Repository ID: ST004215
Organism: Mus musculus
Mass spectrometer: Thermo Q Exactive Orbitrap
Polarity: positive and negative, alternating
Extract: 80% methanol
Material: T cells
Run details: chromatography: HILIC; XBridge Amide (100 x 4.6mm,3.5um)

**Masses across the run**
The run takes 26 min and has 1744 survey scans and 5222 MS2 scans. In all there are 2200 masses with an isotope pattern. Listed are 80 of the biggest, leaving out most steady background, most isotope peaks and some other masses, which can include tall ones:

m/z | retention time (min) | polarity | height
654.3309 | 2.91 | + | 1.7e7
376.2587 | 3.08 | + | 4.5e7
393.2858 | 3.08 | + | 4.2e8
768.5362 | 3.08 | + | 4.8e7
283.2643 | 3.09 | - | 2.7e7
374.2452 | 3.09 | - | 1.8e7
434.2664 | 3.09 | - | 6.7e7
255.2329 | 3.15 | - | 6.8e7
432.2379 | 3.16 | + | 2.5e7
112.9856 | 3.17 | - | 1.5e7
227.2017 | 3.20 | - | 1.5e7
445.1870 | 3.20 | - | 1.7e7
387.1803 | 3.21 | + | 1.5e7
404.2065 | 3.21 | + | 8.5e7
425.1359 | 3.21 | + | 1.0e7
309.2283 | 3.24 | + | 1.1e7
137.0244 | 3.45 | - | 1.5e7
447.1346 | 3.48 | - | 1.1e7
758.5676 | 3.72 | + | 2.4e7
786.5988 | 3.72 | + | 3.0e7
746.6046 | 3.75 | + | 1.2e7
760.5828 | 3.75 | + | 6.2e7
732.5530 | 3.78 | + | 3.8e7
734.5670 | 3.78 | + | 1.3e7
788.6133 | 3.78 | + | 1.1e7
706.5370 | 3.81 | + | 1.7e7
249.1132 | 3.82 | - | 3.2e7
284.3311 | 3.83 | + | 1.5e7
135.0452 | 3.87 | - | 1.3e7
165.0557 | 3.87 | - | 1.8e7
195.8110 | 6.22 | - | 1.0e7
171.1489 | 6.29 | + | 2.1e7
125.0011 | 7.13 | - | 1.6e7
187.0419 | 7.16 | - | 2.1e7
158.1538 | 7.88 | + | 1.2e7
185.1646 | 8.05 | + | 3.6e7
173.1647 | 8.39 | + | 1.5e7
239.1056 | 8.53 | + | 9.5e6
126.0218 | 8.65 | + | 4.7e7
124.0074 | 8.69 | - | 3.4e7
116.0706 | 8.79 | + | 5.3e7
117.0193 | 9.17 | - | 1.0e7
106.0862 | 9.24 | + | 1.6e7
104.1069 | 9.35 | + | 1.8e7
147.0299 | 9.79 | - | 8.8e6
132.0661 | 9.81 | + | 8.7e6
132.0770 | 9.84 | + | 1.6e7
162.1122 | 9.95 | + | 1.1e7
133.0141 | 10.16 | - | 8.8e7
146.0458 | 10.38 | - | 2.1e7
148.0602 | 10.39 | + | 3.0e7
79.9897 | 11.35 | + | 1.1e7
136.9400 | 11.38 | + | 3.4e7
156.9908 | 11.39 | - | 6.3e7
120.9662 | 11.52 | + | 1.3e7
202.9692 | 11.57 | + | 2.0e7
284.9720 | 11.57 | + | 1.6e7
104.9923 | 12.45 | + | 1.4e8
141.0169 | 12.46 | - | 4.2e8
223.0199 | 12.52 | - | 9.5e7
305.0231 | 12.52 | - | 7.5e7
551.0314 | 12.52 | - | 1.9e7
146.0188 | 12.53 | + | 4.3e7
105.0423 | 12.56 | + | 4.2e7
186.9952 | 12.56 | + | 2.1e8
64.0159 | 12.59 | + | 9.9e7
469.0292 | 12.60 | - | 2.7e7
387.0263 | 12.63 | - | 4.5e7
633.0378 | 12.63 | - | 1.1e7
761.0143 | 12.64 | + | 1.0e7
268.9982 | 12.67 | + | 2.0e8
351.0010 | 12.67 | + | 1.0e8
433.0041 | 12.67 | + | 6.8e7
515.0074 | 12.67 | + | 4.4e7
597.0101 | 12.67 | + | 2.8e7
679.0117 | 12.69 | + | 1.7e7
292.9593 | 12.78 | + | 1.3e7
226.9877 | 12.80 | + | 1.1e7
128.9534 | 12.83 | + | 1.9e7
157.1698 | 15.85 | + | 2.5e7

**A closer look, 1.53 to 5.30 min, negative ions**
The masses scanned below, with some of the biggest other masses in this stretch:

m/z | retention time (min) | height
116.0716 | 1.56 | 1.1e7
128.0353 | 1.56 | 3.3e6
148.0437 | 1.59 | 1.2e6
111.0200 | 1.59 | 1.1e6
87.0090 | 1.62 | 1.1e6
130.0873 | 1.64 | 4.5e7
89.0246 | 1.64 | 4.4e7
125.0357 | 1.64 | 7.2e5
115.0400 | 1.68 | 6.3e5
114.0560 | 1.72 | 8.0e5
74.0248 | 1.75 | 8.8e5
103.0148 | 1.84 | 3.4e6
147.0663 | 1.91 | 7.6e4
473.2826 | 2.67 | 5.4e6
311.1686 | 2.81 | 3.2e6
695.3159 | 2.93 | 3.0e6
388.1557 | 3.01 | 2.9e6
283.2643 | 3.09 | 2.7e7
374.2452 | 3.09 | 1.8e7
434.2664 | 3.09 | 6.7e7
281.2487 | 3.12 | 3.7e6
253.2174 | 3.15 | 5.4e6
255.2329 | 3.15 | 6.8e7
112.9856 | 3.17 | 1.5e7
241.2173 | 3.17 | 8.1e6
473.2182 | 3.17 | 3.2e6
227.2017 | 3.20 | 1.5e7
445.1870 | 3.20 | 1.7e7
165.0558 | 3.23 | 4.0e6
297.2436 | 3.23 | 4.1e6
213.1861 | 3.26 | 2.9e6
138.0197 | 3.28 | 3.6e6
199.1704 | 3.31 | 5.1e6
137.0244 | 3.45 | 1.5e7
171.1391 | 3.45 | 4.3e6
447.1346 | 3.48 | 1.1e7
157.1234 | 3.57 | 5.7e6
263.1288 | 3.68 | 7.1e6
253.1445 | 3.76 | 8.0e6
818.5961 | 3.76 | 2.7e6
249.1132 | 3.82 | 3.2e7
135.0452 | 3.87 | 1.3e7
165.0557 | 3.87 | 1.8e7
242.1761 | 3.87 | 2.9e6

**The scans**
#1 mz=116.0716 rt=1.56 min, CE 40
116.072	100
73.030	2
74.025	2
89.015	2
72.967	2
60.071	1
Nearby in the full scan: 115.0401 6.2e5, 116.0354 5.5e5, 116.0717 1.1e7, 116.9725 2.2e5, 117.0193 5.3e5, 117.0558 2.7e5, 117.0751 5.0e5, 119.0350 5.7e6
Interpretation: The ion is C5H10NO2-.

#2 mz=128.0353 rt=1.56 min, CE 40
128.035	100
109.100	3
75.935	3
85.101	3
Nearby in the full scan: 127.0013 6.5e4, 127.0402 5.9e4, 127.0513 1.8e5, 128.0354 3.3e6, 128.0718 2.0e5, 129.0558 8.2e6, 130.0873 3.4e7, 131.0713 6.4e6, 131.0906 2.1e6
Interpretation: Best ion formula, uncertain: C5H6NO3-.

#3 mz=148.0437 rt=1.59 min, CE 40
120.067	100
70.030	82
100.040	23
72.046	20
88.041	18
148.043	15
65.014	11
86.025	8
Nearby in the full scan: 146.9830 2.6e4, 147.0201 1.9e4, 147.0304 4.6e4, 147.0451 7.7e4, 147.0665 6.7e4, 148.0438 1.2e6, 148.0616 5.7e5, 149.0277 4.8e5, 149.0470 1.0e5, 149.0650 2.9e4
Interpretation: The ion is C5H10NO2S-.
Fragment ions: 70.030 C3H4NO- (loss of C2H6OS); 72.046 C3H6NO- (loss of C2H4OS); 86.025 C3H4NO2- (loss of C2H6S); 88.041 C3H6NO2- (loss of C2H4S); 100.040 C4H6NO2- (loss of CH4S); 148.043 precursor

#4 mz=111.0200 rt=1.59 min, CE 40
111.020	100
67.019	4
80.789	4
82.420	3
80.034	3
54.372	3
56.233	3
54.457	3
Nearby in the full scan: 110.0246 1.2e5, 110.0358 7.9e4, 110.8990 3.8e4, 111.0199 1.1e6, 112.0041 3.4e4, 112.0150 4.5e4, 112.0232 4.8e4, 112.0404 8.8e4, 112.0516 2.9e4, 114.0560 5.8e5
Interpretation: The ion is C4H3N2O2-. A better scan would help confirm this.

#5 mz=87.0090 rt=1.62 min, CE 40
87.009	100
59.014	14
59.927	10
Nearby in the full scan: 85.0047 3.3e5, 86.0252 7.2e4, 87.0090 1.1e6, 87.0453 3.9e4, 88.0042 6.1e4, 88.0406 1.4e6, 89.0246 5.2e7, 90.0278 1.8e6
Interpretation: Ion C3H3O3-, likely [M-H]- of C3H4O3; structure open. A better scan would help confirm this.
Candidates for C3H4O3 [M-H]-, with the chance of each: Pyruvic acid, CC(=O)C(=O)O (0.14); 3-Oxopropanoic acid, O=CCC(=O)O (0.03); 3-hydroxy-3-methyloxiran-2-one, CC1(O)OC1=O (0.03); other (0.80)
Fragment ions: 59.014 C2H3O2- (loss of CO); 87.009 precursor

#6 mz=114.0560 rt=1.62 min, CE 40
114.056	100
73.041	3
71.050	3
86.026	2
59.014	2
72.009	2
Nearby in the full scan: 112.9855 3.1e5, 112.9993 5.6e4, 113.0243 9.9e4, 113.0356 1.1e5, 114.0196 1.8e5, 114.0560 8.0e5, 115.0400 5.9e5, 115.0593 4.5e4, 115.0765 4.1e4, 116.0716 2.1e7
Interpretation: Ion C5H8NO2-, likely [M-H]- of C5H9NO2; structure open.
Candidates for C5H9NO2 [M-H]-, with the chance of each: Proline, O=C(O)C1CCCN1 (0.18); 3-ethylaziridine-2-carboxylic acid, CCC1NC1C(=O)O (0.09); N-Allylglycine, C=CCNCC(=O)O (0.03); other (0.70)
Fragment ions: 59.014 C2H3O2- (loss of C3H5N); 71.050 C4H7O- (loss of HNCO); 72.009 C2H2NO2- (loss of C3H6); 86.026 C3H4NO2- (loss of C2H4); 114.056 precursor

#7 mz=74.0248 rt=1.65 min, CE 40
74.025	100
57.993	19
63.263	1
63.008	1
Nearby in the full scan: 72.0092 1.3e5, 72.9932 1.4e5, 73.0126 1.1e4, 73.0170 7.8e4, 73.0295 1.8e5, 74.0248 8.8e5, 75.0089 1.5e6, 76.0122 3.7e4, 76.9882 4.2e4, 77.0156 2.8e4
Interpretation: Ion C2H4NO2-, likely [M-H]- of C2H5NO2; structure open. A better scan would help confirm this.
Candidates for C2H5NO2 [M-H]-, with the chance of each: Acetohydroxamic acid, CC(=O)NO (0.39); Glycine, NCC(=O)O (0.03); other (0.58)
Fragment ions: 57.993 CNO2- (loss of CH4); 74.025 precursor

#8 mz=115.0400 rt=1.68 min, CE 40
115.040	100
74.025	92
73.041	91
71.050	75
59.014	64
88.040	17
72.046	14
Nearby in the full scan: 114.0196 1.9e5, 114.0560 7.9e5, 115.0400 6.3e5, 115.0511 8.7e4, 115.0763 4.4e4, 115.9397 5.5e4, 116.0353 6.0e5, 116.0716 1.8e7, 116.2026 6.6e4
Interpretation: The ion is C5H7O3-.

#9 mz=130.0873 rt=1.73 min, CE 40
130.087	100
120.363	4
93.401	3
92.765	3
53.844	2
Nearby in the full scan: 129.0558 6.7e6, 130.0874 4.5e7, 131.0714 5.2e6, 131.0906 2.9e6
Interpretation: The ion is C6H12NO2-. A better scan would help confirm this.

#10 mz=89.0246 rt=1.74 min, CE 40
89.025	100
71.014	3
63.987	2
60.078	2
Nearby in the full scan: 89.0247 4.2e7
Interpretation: Best ion formula, uncertain: C3H5O3-.

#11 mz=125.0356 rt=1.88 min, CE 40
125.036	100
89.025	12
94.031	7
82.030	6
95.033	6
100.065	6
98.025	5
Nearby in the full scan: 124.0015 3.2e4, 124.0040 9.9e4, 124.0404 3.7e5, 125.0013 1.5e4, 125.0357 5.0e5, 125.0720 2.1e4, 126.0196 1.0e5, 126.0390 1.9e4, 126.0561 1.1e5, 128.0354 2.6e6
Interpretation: Ion C5H5N2O2-, likely [M-H]- of C5H6N2O2; structure open.

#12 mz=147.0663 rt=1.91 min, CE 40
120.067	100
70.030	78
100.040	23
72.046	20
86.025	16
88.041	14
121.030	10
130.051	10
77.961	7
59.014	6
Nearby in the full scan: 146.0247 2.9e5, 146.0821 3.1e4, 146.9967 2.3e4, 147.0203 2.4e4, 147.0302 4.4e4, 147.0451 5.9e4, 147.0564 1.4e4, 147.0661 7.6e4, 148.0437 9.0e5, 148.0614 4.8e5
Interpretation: Best ion formula, uncertain: C6H11O4-. Some main peaks are unassigned, so the spectrum may be mixed. The spectrum may be mixed.

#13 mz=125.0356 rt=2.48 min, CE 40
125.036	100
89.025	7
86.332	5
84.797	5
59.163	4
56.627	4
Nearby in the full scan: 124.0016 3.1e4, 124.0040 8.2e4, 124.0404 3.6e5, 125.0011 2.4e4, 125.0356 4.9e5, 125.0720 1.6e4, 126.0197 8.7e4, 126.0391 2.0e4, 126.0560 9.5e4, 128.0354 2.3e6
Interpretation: The ion is C5H5N2O2-. A better scan would help confirm this.

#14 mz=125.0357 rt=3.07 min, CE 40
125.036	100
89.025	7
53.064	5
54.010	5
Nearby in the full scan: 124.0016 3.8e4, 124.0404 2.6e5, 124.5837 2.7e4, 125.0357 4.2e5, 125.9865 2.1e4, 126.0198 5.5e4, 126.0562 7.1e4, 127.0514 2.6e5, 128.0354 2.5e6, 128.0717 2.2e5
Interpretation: Best ion formula, uncertain: C5H5N2O2-.

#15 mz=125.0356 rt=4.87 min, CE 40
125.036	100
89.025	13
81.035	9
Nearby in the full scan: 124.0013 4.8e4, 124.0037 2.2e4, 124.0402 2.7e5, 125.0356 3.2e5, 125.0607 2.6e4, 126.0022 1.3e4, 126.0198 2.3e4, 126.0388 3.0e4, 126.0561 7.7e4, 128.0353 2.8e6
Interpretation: Best ion formula, uncertain: C5H5N2O2-.

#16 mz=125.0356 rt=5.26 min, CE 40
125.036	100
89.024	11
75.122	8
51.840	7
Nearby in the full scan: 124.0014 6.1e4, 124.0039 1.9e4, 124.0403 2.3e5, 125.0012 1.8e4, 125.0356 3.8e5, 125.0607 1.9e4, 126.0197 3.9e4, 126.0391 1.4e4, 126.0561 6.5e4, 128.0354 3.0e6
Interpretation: The ion is C5H5N2O2-. A better scan would help confirm this.

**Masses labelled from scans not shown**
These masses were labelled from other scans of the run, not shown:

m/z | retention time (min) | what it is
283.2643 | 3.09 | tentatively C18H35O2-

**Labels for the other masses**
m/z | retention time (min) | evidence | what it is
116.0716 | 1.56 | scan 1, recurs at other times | probably C5H10NO2- (perhaps background, or a peak's tail)
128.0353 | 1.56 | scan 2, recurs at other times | tentatively C5H6NO3- (perhaps background, or a peak's tail)
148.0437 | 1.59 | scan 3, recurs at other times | C5H10NO2S- (perhaps background, or a peak's tail)
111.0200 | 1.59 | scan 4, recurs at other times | probably C4H3N2O2- (perhaps background, or a peak's tail)
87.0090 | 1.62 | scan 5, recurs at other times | probably C3H4O3 [M-H]- (perhaps background, or a peak's tail)
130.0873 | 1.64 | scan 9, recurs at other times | probably C6H12NO2- (perhaps background, or a peak's tail)
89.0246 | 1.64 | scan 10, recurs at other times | tentatively C3H5O3- (perhaps background, or a peak's tail)
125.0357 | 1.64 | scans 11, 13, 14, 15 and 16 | probably C5H6N2O2 [M-H]-
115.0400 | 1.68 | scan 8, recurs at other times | probably C5H7O3- (perhaps background, or a peak's tail)
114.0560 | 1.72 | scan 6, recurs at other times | probably C5H9NO2 [M-H]- (perhaps background, or a peak's tail)
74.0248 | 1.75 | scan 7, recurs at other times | probably C2H5NO2 [M-H]- (perhaps background, or a peak's tail)
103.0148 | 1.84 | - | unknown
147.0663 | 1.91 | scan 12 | tentatively C6H11O4- (the spectrum may be mixed)
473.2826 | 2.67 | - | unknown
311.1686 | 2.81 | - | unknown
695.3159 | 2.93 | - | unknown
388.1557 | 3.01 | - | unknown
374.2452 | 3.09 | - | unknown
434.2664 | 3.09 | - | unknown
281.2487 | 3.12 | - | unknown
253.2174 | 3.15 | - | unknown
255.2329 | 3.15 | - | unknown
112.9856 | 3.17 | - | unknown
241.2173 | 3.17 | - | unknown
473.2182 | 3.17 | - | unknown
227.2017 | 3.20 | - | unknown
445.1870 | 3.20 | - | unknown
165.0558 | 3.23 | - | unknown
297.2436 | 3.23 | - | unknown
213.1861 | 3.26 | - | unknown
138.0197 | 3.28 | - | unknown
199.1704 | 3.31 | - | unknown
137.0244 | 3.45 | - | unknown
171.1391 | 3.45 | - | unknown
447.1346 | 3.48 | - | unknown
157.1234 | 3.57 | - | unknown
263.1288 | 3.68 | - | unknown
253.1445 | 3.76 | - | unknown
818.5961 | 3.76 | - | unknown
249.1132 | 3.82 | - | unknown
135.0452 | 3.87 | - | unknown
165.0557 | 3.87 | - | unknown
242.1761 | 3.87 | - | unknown